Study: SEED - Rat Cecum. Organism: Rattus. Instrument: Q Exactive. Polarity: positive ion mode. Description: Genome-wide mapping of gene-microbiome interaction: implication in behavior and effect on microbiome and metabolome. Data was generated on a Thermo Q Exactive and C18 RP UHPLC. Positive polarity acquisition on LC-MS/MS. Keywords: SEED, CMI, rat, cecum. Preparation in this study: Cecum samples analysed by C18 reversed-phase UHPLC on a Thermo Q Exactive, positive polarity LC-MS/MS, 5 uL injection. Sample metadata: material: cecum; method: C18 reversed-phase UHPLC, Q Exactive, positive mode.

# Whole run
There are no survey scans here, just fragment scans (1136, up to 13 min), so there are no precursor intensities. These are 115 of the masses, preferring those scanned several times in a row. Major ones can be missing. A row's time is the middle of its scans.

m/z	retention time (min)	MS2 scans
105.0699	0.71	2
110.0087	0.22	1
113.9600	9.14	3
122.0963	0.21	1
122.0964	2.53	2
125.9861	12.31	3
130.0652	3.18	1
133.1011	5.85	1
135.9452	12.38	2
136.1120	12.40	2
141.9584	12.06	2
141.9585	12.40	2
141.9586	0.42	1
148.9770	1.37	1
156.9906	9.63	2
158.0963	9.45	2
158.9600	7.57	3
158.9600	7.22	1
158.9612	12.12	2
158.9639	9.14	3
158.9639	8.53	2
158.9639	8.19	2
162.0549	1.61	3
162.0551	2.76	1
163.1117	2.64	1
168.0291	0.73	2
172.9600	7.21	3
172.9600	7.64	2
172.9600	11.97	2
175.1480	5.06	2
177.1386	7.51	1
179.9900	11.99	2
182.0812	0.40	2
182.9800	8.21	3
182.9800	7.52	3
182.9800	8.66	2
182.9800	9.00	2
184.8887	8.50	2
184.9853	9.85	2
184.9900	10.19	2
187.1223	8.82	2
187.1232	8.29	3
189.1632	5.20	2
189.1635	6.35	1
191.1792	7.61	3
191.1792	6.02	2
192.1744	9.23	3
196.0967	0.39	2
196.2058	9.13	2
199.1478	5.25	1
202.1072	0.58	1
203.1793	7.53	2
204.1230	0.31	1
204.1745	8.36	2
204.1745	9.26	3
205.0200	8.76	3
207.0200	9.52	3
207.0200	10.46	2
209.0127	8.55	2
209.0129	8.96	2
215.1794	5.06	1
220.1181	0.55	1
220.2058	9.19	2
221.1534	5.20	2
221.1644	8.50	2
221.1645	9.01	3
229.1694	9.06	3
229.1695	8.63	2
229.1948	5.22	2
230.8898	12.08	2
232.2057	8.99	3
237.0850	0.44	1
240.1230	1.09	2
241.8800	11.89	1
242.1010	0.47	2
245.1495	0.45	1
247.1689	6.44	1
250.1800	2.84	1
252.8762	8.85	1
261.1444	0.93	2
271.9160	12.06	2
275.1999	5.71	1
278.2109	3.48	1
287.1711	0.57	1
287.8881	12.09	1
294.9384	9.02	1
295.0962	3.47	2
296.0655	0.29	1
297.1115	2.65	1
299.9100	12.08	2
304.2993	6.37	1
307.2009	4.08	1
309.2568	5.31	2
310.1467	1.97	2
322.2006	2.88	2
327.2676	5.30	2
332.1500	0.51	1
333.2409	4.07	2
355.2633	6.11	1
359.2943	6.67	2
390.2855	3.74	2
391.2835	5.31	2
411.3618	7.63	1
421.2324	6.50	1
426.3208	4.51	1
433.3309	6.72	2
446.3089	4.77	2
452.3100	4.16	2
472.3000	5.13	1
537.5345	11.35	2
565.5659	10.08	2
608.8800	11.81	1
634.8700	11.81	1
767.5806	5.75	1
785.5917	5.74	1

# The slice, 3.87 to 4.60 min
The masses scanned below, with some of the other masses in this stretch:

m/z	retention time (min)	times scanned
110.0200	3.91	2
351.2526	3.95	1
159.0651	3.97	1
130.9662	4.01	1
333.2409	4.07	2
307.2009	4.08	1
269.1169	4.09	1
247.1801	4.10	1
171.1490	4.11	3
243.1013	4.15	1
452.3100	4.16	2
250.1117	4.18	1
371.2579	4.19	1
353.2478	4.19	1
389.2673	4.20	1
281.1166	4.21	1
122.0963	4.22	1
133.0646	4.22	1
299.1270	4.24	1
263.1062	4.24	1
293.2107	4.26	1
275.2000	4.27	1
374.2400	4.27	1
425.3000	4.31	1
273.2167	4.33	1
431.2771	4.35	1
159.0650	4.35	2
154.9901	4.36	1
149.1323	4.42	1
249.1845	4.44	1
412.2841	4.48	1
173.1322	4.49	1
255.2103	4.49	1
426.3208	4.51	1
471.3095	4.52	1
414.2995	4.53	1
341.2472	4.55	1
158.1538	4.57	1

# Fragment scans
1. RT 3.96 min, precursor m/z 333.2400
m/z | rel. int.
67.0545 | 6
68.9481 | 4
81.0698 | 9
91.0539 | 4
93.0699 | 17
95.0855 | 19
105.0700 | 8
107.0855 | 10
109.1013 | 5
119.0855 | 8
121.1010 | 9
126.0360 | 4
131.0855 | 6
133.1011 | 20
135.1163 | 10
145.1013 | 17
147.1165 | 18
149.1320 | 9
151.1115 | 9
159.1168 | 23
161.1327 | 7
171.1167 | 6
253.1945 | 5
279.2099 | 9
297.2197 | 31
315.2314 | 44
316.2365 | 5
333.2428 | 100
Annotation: Neutral losses: 2 H2O to 297.2197. Small ions: 151.1115 C10H15O+, 149.1320 C11H17+, 135.1163 C10H15+, 133.1011 C10H13+, 131.0855 C10H11+, 121.1010 C9H13+, 119.0855 C9H11+, 109.1013 C8H13+, 107.0855 C8H11+, 105.0700 C8H9+, 95.0855 C7H11+, 93.0699 C7H9+, 91.0539 C7H7+, 81.0698 C6H9+, 67.0545 C5H7+. No confident formula. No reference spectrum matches.

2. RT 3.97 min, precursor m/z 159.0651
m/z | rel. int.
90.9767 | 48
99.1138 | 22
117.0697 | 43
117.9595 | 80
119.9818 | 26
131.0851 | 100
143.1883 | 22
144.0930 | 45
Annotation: Best ion formula, uncertain: C7H11O4+. This scan alone may not settle the call.

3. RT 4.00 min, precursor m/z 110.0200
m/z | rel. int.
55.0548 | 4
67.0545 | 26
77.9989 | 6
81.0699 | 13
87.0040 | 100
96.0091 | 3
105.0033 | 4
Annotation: Likely inorganic or metal-containing ion. This scan alone may not settle the call.

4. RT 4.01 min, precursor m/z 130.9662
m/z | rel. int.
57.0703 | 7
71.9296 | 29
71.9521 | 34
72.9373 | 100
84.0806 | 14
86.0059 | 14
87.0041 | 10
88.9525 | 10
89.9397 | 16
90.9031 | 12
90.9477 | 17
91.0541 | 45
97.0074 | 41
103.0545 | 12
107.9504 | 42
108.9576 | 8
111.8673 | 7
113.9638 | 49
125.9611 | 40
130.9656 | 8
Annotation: Likely inorganic or metal-containing ion.

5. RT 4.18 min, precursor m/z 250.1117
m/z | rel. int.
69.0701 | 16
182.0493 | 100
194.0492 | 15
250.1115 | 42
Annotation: [M+H]+ of C11H15N5S; best candidate, uncertain: N-(3-methylbut-2-enyl)-2-methylsulfanyl-7H-purin-6-amine, CSc1nc(NCC=C(C)C)c2[nH]cnc2n1.
Ranked candidates for C11H15N5S [M+H]+:
N-(3-methylbut-2-enyl)-2-methylsulfanyl-7H-purin-6-amine, CSc1nc(NCC=C(C)C)c2[nH]cnc2n1: 0.62
none of these: 0.38
Annotated peaks:
m/z 250.1115 precursor
m/z 194.0492 C7H8N5S+ loss of C4H8
m/z 182.0493 C6H8N5S+ loss of C5H8
m/z 69.0701 C5H9+ loss of C6H7N5S

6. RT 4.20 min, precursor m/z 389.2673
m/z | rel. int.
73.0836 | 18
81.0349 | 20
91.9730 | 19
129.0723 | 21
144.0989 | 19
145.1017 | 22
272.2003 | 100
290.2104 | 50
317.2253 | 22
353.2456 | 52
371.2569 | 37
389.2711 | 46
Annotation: Composition C24H37O4+; not identified further. This scan alone may not settle the call.

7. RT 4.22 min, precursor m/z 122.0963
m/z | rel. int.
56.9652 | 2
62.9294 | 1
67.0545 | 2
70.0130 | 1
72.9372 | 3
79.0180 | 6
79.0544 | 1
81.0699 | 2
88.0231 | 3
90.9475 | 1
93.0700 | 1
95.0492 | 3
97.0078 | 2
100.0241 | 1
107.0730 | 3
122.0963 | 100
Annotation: Likely formula C8H11N ([M+H]+, ion C8H12N+).

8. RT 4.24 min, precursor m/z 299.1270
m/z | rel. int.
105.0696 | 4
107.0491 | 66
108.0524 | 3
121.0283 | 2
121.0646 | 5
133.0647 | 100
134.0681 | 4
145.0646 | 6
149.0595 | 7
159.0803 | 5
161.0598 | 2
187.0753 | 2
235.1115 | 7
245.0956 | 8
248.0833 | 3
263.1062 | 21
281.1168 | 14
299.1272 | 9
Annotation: [M+H]+, C18H18O4, O=C1OCC(Cc2cccc(O)c2)C1Cc1cccc(O)c1, Enterolactone [level 2].
Annotated peaks:
m/z 299.1272 precursor
m/z 281.1168 C18H17O3+ loss of H2O
m/z 263.1062 C18H15O2+ loss of 2 H2O
m/z 245.0956 C18H13O+ loss of 3 H2O
m/z 235.1115 C17H15O+ loss of CH2O2 + H2O
m/z 187.0753 C12H11O2+ loss of C6H8O2
m/z 161.0598 C10H9O2+ loss of C8H10O2
m/z 159.0803 C11H11O+ loss of C7H8O3
m/z 149.0595 C9H9O2+ loss of C9H10O2
m/z 145.0646 C10H9O+ loss of C8H10O3
m/z 133.0647 C9H9O+ loss of C9H10O3
m/z 121.0646 C8H9O+ loss of C10H10O3
m/z 121.0283 C7H5O2+ loss of C11H14O2
m/z 107.0491 C7H7O+ (*Cc1cccc(O)c1)
m/z 105.0696 C8H9+ loss of C10H10O4

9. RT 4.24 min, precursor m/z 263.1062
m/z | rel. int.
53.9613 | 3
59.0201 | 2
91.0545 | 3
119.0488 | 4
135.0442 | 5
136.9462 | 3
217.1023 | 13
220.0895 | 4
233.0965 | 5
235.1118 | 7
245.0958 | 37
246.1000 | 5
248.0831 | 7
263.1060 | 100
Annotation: Elutes with scan 8, and the two masses fit one molecule, C18H18O4, as [M+H]+ there and [M+H-2H2O]+ here. That would make the ion C18H15O2+.
Annotated peaks:
m/z 263.1060 precursor
m/z 248.0831 C17H12O2+•
m/z 245.0958 C18H13O+ loss of H2O
m/z 235.1118 C17H15O+ loss of CO
m/z 233.0965 C17H13O+ loss of CH2O
m/z 135.0442 C8H7O2+ loss of C10H8
m/z 119.0488 C8H7O+ loss of C10H8O
m/z 91.0545 C7H7+ loss of C11H8O2

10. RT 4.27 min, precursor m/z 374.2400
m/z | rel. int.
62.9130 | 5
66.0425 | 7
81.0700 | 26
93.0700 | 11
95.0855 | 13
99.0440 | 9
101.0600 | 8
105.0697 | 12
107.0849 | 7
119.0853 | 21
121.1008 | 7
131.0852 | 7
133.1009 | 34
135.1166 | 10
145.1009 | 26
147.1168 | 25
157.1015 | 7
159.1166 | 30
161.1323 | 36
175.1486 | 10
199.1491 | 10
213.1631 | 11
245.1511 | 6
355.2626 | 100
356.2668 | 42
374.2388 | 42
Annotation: Small ions: 161.1323 C12H17+, 159.1166 C12H15+, 157.1015 C12H13+, 147.1168 C11H15+, 145.1009 C11H13+, 135.1166 C10H15+, 133.1009 C10H13+, 131.0852 C10H11+, 121.1008 C9H13+, 119.0853 C9H11+, 107.0849 C8H11+, 105.0697 C8H9+, 101.0600 C5H9O2+, 99.0440 C5H7O2+, 95.0855 C7H11+, 93.0700 C7H9+, 81.0700 C6H9+. No confident formula. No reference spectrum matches.

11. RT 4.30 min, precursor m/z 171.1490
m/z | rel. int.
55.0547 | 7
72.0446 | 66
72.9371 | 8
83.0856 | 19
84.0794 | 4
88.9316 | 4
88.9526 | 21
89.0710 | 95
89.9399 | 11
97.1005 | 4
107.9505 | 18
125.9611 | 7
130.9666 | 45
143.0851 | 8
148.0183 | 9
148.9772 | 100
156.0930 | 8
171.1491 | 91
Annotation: Best ion formula, uncertain: C9H19N2O+.

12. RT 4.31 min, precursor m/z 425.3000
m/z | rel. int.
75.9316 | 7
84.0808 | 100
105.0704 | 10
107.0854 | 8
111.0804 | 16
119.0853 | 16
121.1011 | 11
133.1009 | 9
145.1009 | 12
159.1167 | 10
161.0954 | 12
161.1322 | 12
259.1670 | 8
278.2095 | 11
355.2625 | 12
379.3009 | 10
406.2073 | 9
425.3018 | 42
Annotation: Small ions: 161.1322 C12H17+, 159.1167 C12H15+, 145.1009 C11H13+, 133.1009 C10H13+, 121.1011 C9H13+, 119.0853 C9H11+, 111.0804 C7H11O+, 107.0854 C8H11+, 105.0704 C8H9+, 84.0808 C5H10N+. Possible markers: 84.0808 (lysine or pipecolate immonium). Ranked ion formulas (unconfirmed): C23H41N2O5+, score 0.44. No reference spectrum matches.

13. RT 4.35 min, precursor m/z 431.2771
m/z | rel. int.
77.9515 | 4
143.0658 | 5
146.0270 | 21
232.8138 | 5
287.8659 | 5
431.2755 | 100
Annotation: Best ion formula, uncertain: C24H40NaO5+. This scan alone may not settle the call.

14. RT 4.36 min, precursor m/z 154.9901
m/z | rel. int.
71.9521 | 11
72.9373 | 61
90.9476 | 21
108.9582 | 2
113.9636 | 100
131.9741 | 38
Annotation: Likely inorganic or metal-containing ion.

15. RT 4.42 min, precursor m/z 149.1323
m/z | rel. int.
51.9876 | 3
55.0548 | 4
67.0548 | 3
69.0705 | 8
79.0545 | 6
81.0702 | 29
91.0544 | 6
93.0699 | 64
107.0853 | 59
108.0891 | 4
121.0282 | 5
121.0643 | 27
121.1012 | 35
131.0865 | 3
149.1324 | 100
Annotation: Composition C11H17+; not identified further.
Annotated peaks:
m/z 149.1324 precursor
m/z 121.1012 C9H13+ loss of C2H4
m/z 107.0853 C8H11+ loss of C3H6
m/z 93.0699 C7H9+ loss of C4H8
m/z 91.0544 C7H7+ loss of C4H10
m/z 81.0702 C6H9+ loss of C5H8
m/z 79.0545 C6H7+ loss of C5H10
m/z 69.0705 C5H9+ loss of C6H8
m/z 67.0548 C5H7+ loss of C6H10
m/z 55.0548 C4H7+ loss of C7H10

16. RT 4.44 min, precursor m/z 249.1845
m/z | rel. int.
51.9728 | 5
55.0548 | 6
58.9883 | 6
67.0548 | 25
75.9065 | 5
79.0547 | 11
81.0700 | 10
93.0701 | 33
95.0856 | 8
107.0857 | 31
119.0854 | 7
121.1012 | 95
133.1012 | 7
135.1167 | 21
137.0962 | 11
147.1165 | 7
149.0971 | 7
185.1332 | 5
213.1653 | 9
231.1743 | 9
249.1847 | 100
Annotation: Composition C16H25O2+; not identified further.
Annotated peaks:
m/z 249.1847 precursor
m/z 231.1743 C16H23O+ loss of H2O
m/z 185.1332 C14H17+
m/z 147.1165 C11H15+ loss of C5H10O2
m/z 137.0962 C9H13O+ loss of C7H12O
m/z 135.1167 C10H15+ loss of C6H10O2
m/z 133.1012 C10H13+ loss of C6H12O2
m/z 121.1012 C9H13+ loss of C7H12O2
m/z 119.0854 C9H11+ loss of C7H14O2
m/z 107.0857 C8H11+ loss of C8H14O2
m/z 95.0856 C7H11+ loss of C9H14O2
m/z 93.0701 C7H9+ loss of C9H16O2
m/z 81.0700 C6H9+ loss of C10H16O2
m/z 79.0547 C6H7+ loss of C10H18O2
m/z 67.0548 C5H7+ loss of C11H18O2
m/z 55.0548 C4H7+ loss of C12H18O2

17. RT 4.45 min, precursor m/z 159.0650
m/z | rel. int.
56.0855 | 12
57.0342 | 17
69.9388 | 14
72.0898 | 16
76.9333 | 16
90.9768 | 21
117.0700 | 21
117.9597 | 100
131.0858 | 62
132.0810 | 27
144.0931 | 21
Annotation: Likely inorganic or metal-containing ion. This scan alone may not settle the call.

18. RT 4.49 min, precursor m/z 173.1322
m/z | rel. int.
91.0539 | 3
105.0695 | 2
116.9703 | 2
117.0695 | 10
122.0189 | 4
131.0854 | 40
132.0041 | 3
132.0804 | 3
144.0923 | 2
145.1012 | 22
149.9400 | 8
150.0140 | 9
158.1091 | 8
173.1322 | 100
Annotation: Composition C13H17+; not identified further. May be an in-source fragment.
Annotated peaks:
m/z 173.1322 precursor
m/z 158.1091 C12H14+•
m/z 145.1012 C11H13+ loss of C2H4
m/z 131.0854 C10H11+ loss of C3H6
m/z 117.0695 C9H9+ loss of C4H8
m/z 105.0695 C8H9+ loss of C5H8
m/z 91.0539 C7H7+ loss of C6H10

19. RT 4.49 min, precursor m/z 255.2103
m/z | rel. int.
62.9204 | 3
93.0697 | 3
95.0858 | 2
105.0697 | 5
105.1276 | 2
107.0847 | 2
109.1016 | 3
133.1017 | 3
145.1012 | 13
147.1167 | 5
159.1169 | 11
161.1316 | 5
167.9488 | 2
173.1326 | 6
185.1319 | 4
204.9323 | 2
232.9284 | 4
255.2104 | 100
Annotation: [M+H-2H2O]+ of C19H30O2; a weak lead is androst-5-en-3beta,17beta-diol, CC12CCC(O)CC1=CCC1C2CCC2(C)C(O)CCC12 or something close to it. Likely class: Steroids and steroid derivatives.
Ranked candidates for C19H30O2 [M+H-2H2O]+:
androst-5-en-3beta,17beta-diol, CC12CCC(O)CC1=CCC1C2CCC2(C)C(O)CCC12: 0.38
CC12C=CCC1C1C(O)CC3CC(O)CCC3(C)C1CC2: 0.13
Cetadiol, CC12CCC3C(CC=C4CC(O)CCC43C)C1CC(O)C2: 0.05
none of these: 0.44
Annotated peaks:
m/z 255.2104 precursor
m/z 185.1319 C14H17+ loss of C5H10
m/z 173.1326 C13H17+ loss of C6H10
m/z 161.1316 C12H17+ loss of C7H10
m/z 159.1169 C12H15+ loss of C7H12
m/z 147.1167 C11H15+ loss of C8H12
m/z 145.1012 C11H13+ loss of C8H14
m/z 133.1017 C10H13+ loss of C9H14
m/z 109.1016 C8H13+ loss of C11H14
m/z 107.0847 C8H11+ loss of C11H16
m/z 105.0697 C8H9+ loss of C11H18
m/z 95.0858 C7H11+ loss of C12H16
m/z 93.0697 C7H9+ loss of C12H18

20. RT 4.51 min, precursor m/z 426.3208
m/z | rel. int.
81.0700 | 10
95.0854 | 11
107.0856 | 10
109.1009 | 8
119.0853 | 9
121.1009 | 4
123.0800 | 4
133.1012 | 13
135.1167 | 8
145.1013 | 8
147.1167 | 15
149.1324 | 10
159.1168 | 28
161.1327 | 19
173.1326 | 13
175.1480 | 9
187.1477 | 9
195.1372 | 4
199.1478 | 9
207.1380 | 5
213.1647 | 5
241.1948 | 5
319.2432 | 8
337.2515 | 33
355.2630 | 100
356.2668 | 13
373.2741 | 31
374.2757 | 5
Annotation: Likely Muricholic acid, CC(CCC(=O)O)C1CCC2C3C(O)C(O)C4CC(O)CCC4(C)C3CCC12C (C24H40O5, [M+NH4]+).
Ranked candidates for C24H40O5 [M+NH4]+:
Muricholic acid, CC(CCC(=O)O)C1CCC2C3C(O)C(O)C4CC(O)CCC4(C)C3CCC12C: 0.73
CC(CCC(=O)O)C1CCC2C3C(O)CC4CC(O)CCC4(C)C3C(O)CC12C: 0.05
none of these: 0.22
Annotated peaks:
m/z 373.2741 C24H37O3+ loss of 2 H2O + NH3
m/z 355.2630 C24H35O2+
m/z 337.2515 C24H33O+
m/z 207.1380 C13H19O2+
m/z 199.1478 C15H19+
m/z 195.1372 C12H19O2+
m/z 187.1477 C14H19+
m/z 175.1480 C13H19+
m/z 173.1326 C13H17+
m/z 161.1327 C12H17+
m/z 159.1168 C12H15+
m/z 149.1324 C11H17+
m/z 147.1167 C11H15+
m/z 145.1013 C11H13+
m/z 135.1167 C10H15+
m/z 133.1012 C10H13+
m/z 123.0800 C8H11O+
m/z 121.1009 C9H13+
m/z 119.0853 C9H11+
m/z 109.1009 C8H13+
m/z 107.0856 C8H11+
m/z 95.0854 C7H11+
m/z 81.0700 C6H9+

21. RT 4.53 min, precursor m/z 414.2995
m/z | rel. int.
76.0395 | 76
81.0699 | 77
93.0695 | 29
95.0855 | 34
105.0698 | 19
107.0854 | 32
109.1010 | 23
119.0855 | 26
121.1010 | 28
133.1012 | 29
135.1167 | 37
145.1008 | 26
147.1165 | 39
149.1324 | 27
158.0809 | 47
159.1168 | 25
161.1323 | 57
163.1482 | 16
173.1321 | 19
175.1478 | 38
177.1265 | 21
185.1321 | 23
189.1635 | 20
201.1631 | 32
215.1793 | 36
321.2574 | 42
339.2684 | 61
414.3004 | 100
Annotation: Glycoursodeoxycholic acid, C26H43NO5, [M+H-2H2O]+, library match (level 2). SMILES OC1CC2CC(O)CCC2(C)C2CCC3(C)C(C(C)CCC(=O)NCC(=O)O)CCC3C12 Could also be glycodeoxycholic acid (CC(CCC(=O)NCC(=O)O)C1CCC2C3CCC4CC(O)CCC4(C)C3CC(O)C12C).
Annotated peaks:
m/z 414.3004 precursor
m/z 339.2684 C24H35O+ loss of C2H5NO2
m/z 321.2574 C24H33+ loss of C2H7NO3
m/z 215.1793 C16H23+ loss of C10H17NO3
m/z 201.1631 C15H21+
m/z 189.1635 C14H21+
m/z 185.1321 C14H17+
m/z 177.1265 C12H17O+
m/z 175.1478 C13H19+
m/z 173.1321 C13H17+
m/z 163.1482 C12H19+
m/z 161.1323 C12H17+
m/z 159.1168 C12H15+
m/z 158.0809 C7H12NO3+
m/z 149.1324 C11H17+
m/z 147.1165 C11H15+
m/z 145.1008 C11H13+
m/z 135.1167 C10H15+
m/z 133.1012 C10H13+
m/z 121.1010 C9H13+
m/z 119.0855 C9H11+
m/z 109.1010 C8H13+
m/z 107.0854 C8H11+
m/z 105.0698 C8H9+
m/z 95.0855 C7H11+
m/z 93.0695 C7H9+
m/z 81.0699 C6H9+
m/z 76.0395 C2H6NO2+

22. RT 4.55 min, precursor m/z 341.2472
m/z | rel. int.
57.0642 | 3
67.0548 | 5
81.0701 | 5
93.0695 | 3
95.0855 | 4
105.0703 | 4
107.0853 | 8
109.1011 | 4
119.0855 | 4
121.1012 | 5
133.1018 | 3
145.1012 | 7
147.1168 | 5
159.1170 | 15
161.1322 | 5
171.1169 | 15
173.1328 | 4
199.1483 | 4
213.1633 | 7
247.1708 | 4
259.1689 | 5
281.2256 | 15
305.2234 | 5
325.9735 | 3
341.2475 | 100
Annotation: Likely formula C23H36O4 ([M+H-2H2O]+, ion C23H33O2+).
Ranked candidates for C23H36O4 [M+H-2H2O]+:
CC(CC(=O)O)C1CCC2C3C=CC4CC(O)CCC4(C)C3CC(O)C12C: 0.08
CC(CC(=O)O)C1C=CC2C3C(O)CC4CC(O)CCC4(C)C3CCC12C (in silico): 0.03
none of these: 0.89
Annotated peaks:
m/z 341.2475 precursor
m/z 281.2256 C21H29+ loss of C2H4O2
m/z 259.1689 C17H23O2+ loss of C6H10
m/z 213.1633 C16H21+ loss of C7H12O2
m/z 199.1483 C15H19+ loss of C8H14O2
m/z 173.1328 C13H17+ loss of C10H16O2
m/z 171.1169 C13H15+ loss of C10H18O2
m/z 161.1322 C12H17+ loss of C11H16O2
m/z 159.1170 C12H15+ loss of C11H18O2
m/z 147.1168 C11H15+ loss of C12H18O2
m/z 145.1012 C11H13+ loss of C12H20O2
m/z 133.1018 C10H13+
m/z 121.1012 C9H13+
m/z 119.0855 C9H11+
m/z 109.1011 C8H13+
m/z 107.0853 C8H11+
m/z 105.0703 C8H9+
m/z 95.0855 C7H11+
m/z 93.0695 C7H9+
m/z 81.0701 C6H9+
m/z 67.0548 C5H7+

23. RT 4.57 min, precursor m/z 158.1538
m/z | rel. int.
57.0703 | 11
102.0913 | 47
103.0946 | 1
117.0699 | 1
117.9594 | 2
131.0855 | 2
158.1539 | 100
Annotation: Likely formula C9H19NO ([M+H]+, ion C9H20NO+).
Annotated peaks:
m/z 158.1539 precursor
m/z 102.0913 C5H12NO+ loss of C4H8
m/z 57.0703 C4H9+ loss of C5H11NO

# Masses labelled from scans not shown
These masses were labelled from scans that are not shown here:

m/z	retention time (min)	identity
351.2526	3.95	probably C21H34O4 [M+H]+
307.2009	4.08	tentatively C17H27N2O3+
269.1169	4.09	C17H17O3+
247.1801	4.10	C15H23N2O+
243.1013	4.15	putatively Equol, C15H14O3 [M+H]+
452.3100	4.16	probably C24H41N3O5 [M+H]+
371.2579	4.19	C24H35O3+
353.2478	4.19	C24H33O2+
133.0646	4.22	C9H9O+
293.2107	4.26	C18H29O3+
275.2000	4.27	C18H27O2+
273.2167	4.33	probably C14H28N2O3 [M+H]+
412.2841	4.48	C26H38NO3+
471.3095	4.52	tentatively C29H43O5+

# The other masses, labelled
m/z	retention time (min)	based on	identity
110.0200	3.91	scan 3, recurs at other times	probably an inorganic or metal-containing ion (perhaps background, or a peak's tail)
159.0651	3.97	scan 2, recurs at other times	tentatively C7H11O4+ (perhaps background, or a peak's tail)
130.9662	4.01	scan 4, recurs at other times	probably an inorganic or metal-containing ion (perhaps background, or a peak's tail)
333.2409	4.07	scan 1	unlabelled
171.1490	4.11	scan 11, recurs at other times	tentatively C9H19N2O+ (perhaps background, or a peak's tail)
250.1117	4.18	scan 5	tentatively N-(3-methylbut-2-enyl)-2-methylsulfanyl-7H-purin-6-amine, C11H15N5S [M+H]+
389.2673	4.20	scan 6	probably C24H37O4+
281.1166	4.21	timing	probably [M+H-H2O]+ of the molecule that gives 299.1270 (putatively Enterolactone)
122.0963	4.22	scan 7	probably C8H11N [M+H]+
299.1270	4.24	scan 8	putatively Enterolactone, C18H18O4 [M+H]+
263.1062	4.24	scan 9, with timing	probably [M+H-2H2O]+ of the molecule that gives 299.1270 (putatively Enterolactone)
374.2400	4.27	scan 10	unlabelled
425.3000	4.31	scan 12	unlabelled
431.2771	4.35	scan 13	tentatively C24H40NaO5+
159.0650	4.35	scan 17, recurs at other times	probably an inorganic or metal-containing ion (perhaps background, or a peak's tail)
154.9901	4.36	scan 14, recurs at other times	probably an inorganic or metal-containing ion (perhaps background, or a peak's tail)
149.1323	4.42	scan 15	C11H17+
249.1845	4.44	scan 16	C16H25O2+
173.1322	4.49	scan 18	C13H17+
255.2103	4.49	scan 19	tentatively androst-5-en-3beta,17beta-diol or an isomer, C19H30O2 [M+H-2H2O]+
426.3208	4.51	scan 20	likely Muricholic acid, C24H40O5 [M+NH4]+
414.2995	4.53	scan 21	putatively Glycoursodeoxycholic acid or an isomer, C26H43NO5 [M+H-2H2O]+
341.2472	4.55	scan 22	probably C23H36O4 [M+H-2H2O]+
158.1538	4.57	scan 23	probably C9H19NO [M+H]+

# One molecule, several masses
- At 4.24 min, 3 masses probably come from one molecule, putatively Enterolactone (C18H18O4): 299.1270 [M+H]+, 281.1166 [M+H-H2O]+ and 263.1062 [M+H-2H2O]+.